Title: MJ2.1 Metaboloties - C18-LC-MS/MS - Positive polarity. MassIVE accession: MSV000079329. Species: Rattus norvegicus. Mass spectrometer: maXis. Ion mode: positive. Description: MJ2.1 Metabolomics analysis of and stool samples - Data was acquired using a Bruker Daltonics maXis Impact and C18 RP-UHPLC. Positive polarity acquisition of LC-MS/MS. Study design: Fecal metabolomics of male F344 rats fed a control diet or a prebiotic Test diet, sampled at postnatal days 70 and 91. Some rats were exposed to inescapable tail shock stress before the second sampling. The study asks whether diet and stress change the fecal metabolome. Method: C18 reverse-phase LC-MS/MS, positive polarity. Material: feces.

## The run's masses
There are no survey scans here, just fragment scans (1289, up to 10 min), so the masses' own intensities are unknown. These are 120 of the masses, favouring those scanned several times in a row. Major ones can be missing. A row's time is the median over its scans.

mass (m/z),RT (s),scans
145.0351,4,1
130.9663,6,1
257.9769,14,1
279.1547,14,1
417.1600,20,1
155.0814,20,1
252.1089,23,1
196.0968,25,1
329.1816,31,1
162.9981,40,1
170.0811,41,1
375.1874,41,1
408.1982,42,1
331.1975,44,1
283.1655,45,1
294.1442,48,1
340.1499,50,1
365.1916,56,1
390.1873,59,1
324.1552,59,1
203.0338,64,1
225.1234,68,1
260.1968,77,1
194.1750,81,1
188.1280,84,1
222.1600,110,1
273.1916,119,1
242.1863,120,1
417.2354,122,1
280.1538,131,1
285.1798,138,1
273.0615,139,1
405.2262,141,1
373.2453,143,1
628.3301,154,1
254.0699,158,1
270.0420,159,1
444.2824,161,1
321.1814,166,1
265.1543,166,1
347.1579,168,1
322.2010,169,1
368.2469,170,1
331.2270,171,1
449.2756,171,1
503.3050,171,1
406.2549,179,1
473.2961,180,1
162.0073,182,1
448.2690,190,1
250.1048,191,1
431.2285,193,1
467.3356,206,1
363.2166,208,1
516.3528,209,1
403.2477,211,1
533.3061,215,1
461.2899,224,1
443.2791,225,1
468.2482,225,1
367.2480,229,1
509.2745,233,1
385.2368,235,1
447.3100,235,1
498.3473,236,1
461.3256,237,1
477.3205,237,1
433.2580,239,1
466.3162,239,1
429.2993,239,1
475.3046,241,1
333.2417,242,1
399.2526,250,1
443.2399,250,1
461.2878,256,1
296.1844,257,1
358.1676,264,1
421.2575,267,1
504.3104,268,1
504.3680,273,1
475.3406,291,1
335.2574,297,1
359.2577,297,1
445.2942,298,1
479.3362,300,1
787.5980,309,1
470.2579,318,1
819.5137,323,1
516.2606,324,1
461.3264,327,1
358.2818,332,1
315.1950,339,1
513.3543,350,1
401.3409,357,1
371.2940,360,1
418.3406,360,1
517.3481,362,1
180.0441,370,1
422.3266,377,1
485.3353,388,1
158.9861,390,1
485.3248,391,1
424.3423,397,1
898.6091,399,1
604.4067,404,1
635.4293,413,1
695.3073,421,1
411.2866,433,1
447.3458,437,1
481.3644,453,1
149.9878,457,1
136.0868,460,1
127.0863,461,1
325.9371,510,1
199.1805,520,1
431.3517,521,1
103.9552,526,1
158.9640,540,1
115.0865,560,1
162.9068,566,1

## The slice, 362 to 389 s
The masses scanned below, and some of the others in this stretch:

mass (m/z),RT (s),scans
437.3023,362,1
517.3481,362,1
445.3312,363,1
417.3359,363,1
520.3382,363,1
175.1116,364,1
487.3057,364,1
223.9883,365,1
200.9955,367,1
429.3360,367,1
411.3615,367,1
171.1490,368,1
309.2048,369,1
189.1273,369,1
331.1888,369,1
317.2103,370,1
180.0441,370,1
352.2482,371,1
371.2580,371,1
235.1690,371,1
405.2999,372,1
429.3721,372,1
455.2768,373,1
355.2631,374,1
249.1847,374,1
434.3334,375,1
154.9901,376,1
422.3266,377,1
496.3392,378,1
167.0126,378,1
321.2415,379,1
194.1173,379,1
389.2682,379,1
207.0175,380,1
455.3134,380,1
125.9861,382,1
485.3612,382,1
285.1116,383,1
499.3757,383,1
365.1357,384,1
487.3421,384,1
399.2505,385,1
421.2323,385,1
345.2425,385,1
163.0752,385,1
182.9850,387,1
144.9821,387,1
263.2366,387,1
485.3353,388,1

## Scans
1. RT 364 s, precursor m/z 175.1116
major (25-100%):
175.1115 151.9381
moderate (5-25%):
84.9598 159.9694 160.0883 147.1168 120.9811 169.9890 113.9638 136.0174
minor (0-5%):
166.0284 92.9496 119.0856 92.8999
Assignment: Best ion formula, uncertain: C12H15O+. May be an in-source fragment.

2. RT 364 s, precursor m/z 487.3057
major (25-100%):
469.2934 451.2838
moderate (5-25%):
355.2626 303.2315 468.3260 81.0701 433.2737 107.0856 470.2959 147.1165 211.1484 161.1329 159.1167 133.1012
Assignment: Composition C29H43O6+; not identified further. Likely class: Steroids and steroid derivatives.
Peak formulas, by exact mass: 469.2934 C29H41O5+; 451.2838 C29H39O4+; 433.2737 C29H37O3+; 355.2626 C24H35O2+; 303.2315 C20H31O2+; 211.1484 C16H19+; 161.1329 C12H17+; 159.1167 C12H15+; 147.1165 C11H15+; 133.1012 C10H13+; 107.0856 C8H11+; 81.0701 C6H9+

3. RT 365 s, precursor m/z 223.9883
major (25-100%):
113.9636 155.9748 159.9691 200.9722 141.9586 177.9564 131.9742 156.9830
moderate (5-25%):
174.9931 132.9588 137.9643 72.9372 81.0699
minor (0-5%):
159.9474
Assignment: Reads as inorganic or metal-containing ion.

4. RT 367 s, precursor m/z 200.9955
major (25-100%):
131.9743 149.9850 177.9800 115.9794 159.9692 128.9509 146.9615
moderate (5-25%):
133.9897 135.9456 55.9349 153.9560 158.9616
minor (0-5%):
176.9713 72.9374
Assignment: Reads as inorganic or metal-containing ion.

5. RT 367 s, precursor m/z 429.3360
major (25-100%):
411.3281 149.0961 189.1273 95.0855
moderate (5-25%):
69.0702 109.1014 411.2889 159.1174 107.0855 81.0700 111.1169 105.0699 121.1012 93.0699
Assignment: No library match. No confident formula. Low-mass fragments fit 159.1174 C12H15+, 149.0961 C10H13O+, 121.1012 C9H13+, 111.1169 C8H15+, 109.1014 C8H13+, 107.0855 C8H11+, 105.0699 C8H9+, 95.0855 C7H11+, 93.0699 C7H9+, 81.0700 C6H9+, 69.0702 C5H9+.

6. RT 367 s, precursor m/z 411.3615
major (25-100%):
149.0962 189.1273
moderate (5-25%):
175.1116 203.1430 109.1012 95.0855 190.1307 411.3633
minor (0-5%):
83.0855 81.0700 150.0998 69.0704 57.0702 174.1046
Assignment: Composition C29H47O+; not identified further. Likely class: Prenol lipids.
Peak formulas, by exact mass: 411.3633 precursor; 203.1430 C14H19O+; 189.1273 C13H17O+; 175.1116 C12H15O+; 149.0962 C10H13O+; 109.1012 C8H13+; 95.0855 C7H11+

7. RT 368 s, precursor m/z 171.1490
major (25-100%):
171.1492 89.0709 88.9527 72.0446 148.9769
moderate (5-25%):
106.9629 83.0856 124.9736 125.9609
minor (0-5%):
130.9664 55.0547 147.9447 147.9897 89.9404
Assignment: Ion C9H19N2O+, likely [M+H]+ of C9H18N2O; structure open.
Chance of each structure for C9H18N2O [M+H]+: 3-Cyclohexyl-1,1-dimethylurea, CN(C)C(=O)NC1CCCCC1, p=0.31; 1-Cyclohexyl-3-ethylurea, CCNC(=O)NC1CCCCC1, p=0.04; other, p=0.65
Peak formulas, by exact mass: 171.1492 precursor; 89.0709 C3H9N2O+; 83.0856 C6H11+; 72.0446 C3H6NO+; 55.0547 C4H7+

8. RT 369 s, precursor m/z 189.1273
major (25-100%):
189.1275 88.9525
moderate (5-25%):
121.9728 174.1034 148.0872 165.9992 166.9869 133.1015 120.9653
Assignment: Best ion formula, uncertain: C13H17O+. This spectrum alone may not be enough to confirm it.

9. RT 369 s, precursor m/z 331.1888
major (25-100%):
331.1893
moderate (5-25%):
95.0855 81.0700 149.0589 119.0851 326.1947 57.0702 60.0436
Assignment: Tentatively the lipid FA 18:4;O2 (C18H28O4, [M+Na]+). Another ion of the same compound would help confirm this.
Peak formulas, by exact mass: 331.1893 precursor; 149.0589 C9H9O2+; 119.0851 C9H11+; 95.0855 C7H11+; 81.0700 C6H9+; 57.0702 C4H9+

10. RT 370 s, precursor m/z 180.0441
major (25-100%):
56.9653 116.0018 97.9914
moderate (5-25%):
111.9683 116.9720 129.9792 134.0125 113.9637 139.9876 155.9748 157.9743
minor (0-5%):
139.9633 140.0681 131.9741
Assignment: Likely calcium adduct ion: CaC6H10N3O+.

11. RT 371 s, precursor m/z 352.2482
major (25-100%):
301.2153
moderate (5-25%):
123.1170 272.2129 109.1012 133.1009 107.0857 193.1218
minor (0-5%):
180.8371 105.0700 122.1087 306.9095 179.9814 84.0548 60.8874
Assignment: Ion C20H34NO4+, likely [M+NH4]+ of C20H30O4; structure open.

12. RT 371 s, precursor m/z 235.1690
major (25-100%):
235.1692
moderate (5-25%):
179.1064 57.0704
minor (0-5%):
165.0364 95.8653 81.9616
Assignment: Ion C15H23O2+, likely [M+H]+ of C15H22O2; structure open.
Chance of each structure for C15H22O2 [M+H]+: 3,5-Ditert-butyl-4-hydroxybenzaldehyde, CC(C)(C)c1cc(C=O)cc(C(C)(C)C)c1O, p=0.34; 3,5-Di-tert-butylsalicylaldehyde, CC(C)(C)c1cc(C=O)c(O)c(C(C)(C)C)c1, p=0.11; 2-methylpropyl 4-tert-butylbenzoate, CC(C)COC(=O)c1ccc(C(C)(C)C)cc1, p=0.03; other, p=0.52
Peak formulas, by exact mass: 235.1692 precursor; 179.1064 C11H15O2+; 57.0704 C4H9+

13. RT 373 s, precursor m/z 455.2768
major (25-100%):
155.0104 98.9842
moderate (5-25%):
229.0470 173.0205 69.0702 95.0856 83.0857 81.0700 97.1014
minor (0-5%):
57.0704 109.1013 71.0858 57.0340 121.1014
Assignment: Tentatively the lipid LPG O-15:1 (C21H43O8P, [M+H]+).
Peak formulas, by exact mass: 229.0470 C6H14O7P+; 173.0205 C3H10O6P+; 155.0104 C3H8O5P+; 109.1013 C8H13+; 98.9842 H4O4P+; 97.1014 C7H13+; 95.0856 C7H11+; 83.0857 C6H11+; 81.0700 C6H9+; 71.0858 C5H11+; 69.0702 C5H9+; 57.0704 C4H9+; 57.0340 C3H5O+

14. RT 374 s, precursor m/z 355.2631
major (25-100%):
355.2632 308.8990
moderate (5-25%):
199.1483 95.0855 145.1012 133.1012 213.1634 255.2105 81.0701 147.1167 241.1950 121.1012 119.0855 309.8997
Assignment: Composition C24H35O2+; not identified further. Likely class: Steroids and steroid derivatives.
Chance of each structure for C24H38O4 [M+H-2H2O]+: Apocholic acid, CC(CCC(=O)O)C1CCC2=C3CCC4CC(O)CCC4(C)C3CC(O)C21C, p=0.24; 3alpha,7beta-Dihydroxy-5beta-chol-22-en-24-oic Acid, CC(C=CC(=O)O)C1CCC2C3C(O)CC4CC(O)CCC4(C)C3CCC12C, p=0.07; other, p=0.69
Peak formulas, by exact mass: 355.2632 precursor; 255.2105 C19H27+; 241.1950 C18H25+; 213.1634 C16H21+; 199.1483 C15H19+; 147.1167 C11H15+; 145.1012 C11H13+; 133.1012 C10H13+; 121.1012 C9H13+; 119.0855 C9H11+; 95.0855 C7H11+; 81.0701 C6H9+

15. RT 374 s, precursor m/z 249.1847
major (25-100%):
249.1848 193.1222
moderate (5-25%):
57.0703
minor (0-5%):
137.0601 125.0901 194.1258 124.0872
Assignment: [M+H]+ of C16H24O2, probably 3',5'-Bis(tert-butyl)-4'-hydroxyacetophenone, CC(=O)c1cc(C(C)(C)C)c(O)c(C(C)(C)C)c1.
Chance of each structure for C16H24O2 [M+H]+: 3',5'-Bis(tert-butyl)-4'-hydroxyacetophenone, CC(=O)c1cc(C(C)(C)C)c(O)c(C(C)(C)C)c1, p=0.71; methyl 3,5-ditert-butylbenzoate, COC(=O)c1cc(C(C)(C)C)cc(C(C)(C)C)c1, p=0.06; 3,5-ditert-butyl-2-methoxybenzaldehyde, COc1c(C=O)cc(C(C)(C)C)cc1C(C)(C)C, p=0.04; other, p=0.19
Peak formulas, by exact mass: 249.1848 precursor; 193.1222 C12H17O2+; 137.0601 C8H9O2+; 57.0703 C4H9+

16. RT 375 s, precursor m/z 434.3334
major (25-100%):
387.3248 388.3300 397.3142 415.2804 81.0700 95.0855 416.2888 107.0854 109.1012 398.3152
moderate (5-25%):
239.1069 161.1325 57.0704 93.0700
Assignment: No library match. No confident formula. Low-mass fragments fit 161.1325 C12H17+, 109.1012 C8H13+, 107.0854 C8H11+, 95.0855 C7H11+, 93.0700 C7H9+, 81.0700 C6H9+, 57.0704 C4H9+.

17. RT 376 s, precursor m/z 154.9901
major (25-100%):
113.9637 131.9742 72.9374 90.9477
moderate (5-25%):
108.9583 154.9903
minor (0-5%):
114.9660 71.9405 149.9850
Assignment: Reads as inorganic or metal-containing ion.

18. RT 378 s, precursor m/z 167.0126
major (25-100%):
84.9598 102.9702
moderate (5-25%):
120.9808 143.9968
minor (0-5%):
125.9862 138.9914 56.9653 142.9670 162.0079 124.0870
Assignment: Reads as inorganic or metal-containing ion.

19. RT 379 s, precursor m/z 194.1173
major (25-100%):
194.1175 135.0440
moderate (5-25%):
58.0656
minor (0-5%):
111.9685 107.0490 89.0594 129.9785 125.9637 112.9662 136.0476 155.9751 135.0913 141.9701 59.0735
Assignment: Tentatively (4-carboxyphenyl)methyl-trimethylazanium, C[N+](C)(C)Cc1ccc(C(=O)O)cc1 (C11H16NO2, [M]+).
Chance of each structure for C11H16NO2 [M]+: (4-carboxyphenyl)methyl-trimethylazanium, C[N+](C)(C)Cc1ccc(C(=O)O)cc1, p=0.58; (3-carboxyphenyl)methyl-trimethylazanium, C[N+](C)(C)Cc1cccc(C(=O)O)c1, p=0.06; other, p=0.36
Peak formulas, by exact mass: 194.1175 precursor; 135.0440 C8H7O2+; 58.0656 C3H8N+

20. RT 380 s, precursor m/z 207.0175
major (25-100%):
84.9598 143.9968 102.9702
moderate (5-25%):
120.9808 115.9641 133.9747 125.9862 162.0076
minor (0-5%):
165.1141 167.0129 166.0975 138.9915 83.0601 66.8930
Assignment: Reads as inorganic or metal-containing ion.

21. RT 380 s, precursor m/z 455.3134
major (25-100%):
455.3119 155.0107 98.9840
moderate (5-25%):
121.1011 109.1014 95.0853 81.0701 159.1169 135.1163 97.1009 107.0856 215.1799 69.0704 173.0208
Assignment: Best ion formula, uncertain: C27H44NaO4+. This scan alone may not settle the call.
Chance of each structure for C27H44O4 [M+Na]+: Calcitetrol, C=C1C(=CC=C2CCCC3(C)C2CCC3C(C)CCC(O)C(C)(C)O)CC(O)CC1O, p=0.11; other, p=0.89
Peak formulas, by exact mass: 455.3119 precursor; 215.1799 C16H23+; 173.0208 C8H6NaO3+; 159.1169 C12H15+; 135.1163 C10H15+; 121.1011 C9H13+; 109.1014 C8H13+; 107.0856 C8H11+; 97.1009 C7H13+; 95.0853 C7H11+; 81.0701 C6H9+; 69.0704 C5H9+

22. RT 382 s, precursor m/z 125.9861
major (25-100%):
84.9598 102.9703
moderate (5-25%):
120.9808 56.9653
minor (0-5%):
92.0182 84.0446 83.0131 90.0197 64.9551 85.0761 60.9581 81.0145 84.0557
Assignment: Likely calcium adduct ion: CaC3H4NO2+.

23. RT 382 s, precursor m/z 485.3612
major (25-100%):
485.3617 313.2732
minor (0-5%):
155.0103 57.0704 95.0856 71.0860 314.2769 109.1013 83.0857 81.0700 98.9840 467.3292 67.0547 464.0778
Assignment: Best ion formula, uncertain: C29H50NaO4+. Another ion of the same compound would help confirm this.
Peak formulas, by exact mass: 485.3617 precursor; 313.2732 C19H37O3+; 109.1013 C8H13+; 95.0856 C7H11+; 83.0857 C6H11+; 81.0700 C6H9+; 71.0860 C5H11+; 57.0704 C4H9+

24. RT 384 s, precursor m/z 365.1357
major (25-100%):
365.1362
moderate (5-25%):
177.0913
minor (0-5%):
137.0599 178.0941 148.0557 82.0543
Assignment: Best ion formula, uncertain: C20H22NaO5+.
Chance of each structure for C20H22O5 [M+Na]+: C=CCc1cc(CC=COc2ccc(O)c(OC)c2)c(O)c(OC)c1, p=0.13; other, p=0.87
Peak formulas, by exact mass: 365.1362 precursor; 177.0913 C11H13O2+; 137.0599 C8H9O2+

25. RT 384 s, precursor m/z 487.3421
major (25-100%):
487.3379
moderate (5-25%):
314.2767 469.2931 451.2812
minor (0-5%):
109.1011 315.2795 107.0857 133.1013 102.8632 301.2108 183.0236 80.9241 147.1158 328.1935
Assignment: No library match. No confident formula. Low-mass fragments fit 133.1013 C10H13+, 109.1011 C8H13+, 107.0857 C8H11+.

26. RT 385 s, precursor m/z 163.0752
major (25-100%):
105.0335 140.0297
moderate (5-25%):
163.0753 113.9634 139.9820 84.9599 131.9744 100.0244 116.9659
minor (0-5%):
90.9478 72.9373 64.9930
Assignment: Composition C10H11O2+; not identified further.

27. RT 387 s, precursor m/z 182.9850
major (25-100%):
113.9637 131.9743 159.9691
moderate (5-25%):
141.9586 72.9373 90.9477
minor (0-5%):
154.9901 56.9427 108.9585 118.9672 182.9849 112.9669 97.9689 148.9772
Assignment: Reads as inorganic or metal-containing ion.

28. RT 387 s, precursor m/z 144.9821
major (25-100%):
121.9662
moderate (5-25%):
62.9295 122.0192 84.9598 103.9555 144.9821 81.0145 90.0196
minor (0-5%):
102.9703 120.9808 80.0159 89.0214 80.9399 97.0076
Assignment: Reads as inorganic or metal-containing ion.

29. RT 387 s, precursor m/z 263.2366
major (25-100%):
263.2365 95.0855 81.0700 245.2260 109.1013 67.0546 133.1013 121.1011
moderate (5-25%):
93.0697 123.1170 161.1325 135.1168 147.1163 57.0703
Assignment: Composition C18H31O+; not identified further. Likely class: Fatty Acyls.
Peak formulas, by exact mass: 263.2365 precursor; 245.2260 C18H29+; 161.1325 C12H17+; 147.1163 C11H15+; 135.1168 C10H15+; 133.1013 C10H13+; 123.1170 C9H15+; 121.1011 C9H13+; 109.1013 C8H13+; 95.0855 C7H11+; 93.0697 C7H9+; 81.0700 C6H9+; 67.0546 C5H7+; 57.0703 C4H9+

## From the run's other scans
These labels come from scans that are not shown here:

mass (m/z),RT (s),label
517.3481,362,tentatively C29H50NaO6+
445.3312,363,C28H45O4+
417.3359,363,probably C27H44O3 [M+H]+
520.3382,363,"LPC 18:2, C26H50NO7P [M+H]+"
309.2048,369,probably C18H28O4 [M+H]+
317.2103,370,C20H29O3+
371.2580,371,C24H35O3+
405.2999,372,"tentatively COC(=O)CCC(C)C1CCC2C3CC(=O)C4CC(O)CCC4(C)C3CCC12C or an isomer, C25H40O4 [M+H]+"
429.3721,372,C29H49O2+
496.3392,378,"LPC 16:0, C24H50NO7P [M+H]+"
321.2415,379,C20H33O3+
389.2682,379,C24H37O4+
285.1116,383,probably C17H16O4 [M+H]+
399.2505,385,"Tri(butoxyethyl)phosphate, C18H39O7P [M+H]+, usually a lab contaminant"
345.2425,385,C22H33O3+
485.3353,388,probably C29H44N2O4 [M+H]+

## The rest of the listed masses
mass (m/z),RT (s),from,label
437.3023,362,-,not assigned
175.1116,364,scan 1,tentatively C12H15O+
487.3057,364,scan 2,C29H43O6+
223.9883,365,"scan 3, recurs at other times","probably an inorganic or metal-containing ion (perhaps background, or a peak's tail)"
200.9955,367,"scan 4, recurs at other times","probably an inorganic or metal-containing ion (perhaps background, or a peak's tail)"
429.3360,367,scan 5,not assigned
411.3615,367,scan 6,C29H47O+
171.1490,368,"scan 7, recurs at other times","probably C9H18N2O [M+H]+ (perhaps background, or a peak's tail)"
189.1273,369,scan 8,tentatively C13H17O+
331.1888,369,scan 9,"tentatively FA 18:4;O2, C18H28O4 [M+Na]+"
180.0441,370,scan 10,probably a calcium adduct ion
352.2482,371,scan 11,probably C20H30O4 [M+NH4]+
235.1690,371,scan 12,probably C15H22O2 [M+H]+
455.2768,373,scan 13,"tentatively LPG O-15:1, C21H43O8P [M+H]+"
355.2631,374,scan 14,C24H35O2+
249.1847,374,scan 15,"likely 3',5'-Bis(tert-butyl)-4'-hydroxyacetophenone, C16H24O2 [M+H]+, usually a lab contaminant"
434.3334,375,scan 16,not assigned
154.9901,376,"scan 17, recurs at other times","probably an inorganic or metal-containing ion (perhaps background, or a peak's tail)"
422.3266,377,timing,probably [M+NH4]+ of the molecule that gives 405.2999 (C25H40O4)
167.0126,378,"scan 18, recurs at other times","probably an inorganic or metal-containing ion (perhaps background, or a peak's tail)"
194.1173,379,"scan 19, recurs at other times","tentatively (4-carboxyphenyl)methyl-trimethylazanium, C11H16NO2 [M]+, usually a lab contaminant (perhaps background, or a peak's tail)"
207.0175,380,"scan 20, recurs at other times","probably an inorganic or metal-containing ion (perhaps background, or a peak's tail)"
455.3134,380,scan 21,tentatively C27H44NaO4+
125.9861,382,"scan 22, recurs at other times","probably a calcium adduct ion (perhaps background, or a peak's tail)"
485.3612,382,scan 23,tentatively C29H50NaO4+
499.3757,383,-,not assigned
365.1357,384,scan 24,tentatively C20H22NaO5+
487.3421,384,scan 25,not assigned
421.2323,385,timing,"probably [M+Na]+ of the molecule that gives 399.2505 (Tri(butoxyethyl)phosphate), usually a lab contaminant"
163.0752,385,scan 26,probably C10H11O2+
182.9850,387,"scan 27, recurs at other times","probably an inorganic or metal-containing ion (perhaps background, or a peak's tail)"
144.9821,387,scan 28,probably an inorganic or metal-containing ion
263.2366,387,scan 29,C18H31O+

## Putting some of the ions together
- At 372 s, 2 masses probably come from one molecule, tentatively COC(=O)CCC(C)C1CCC2C3CC(=O)C4CC(O)CCC4(C)C3CCC12C or an isomer (C25H40O4): 405.2999 [M+H]+ and 422.3266 [M+NH4]+.
- At 385 s, 2 masses probably come from one molecule, Tri(butoxyethyl)phosphate (C18H39O7P), usually a lab contaminant: 399.2505 [M+H]+ and 421.2323 [M+Na]+.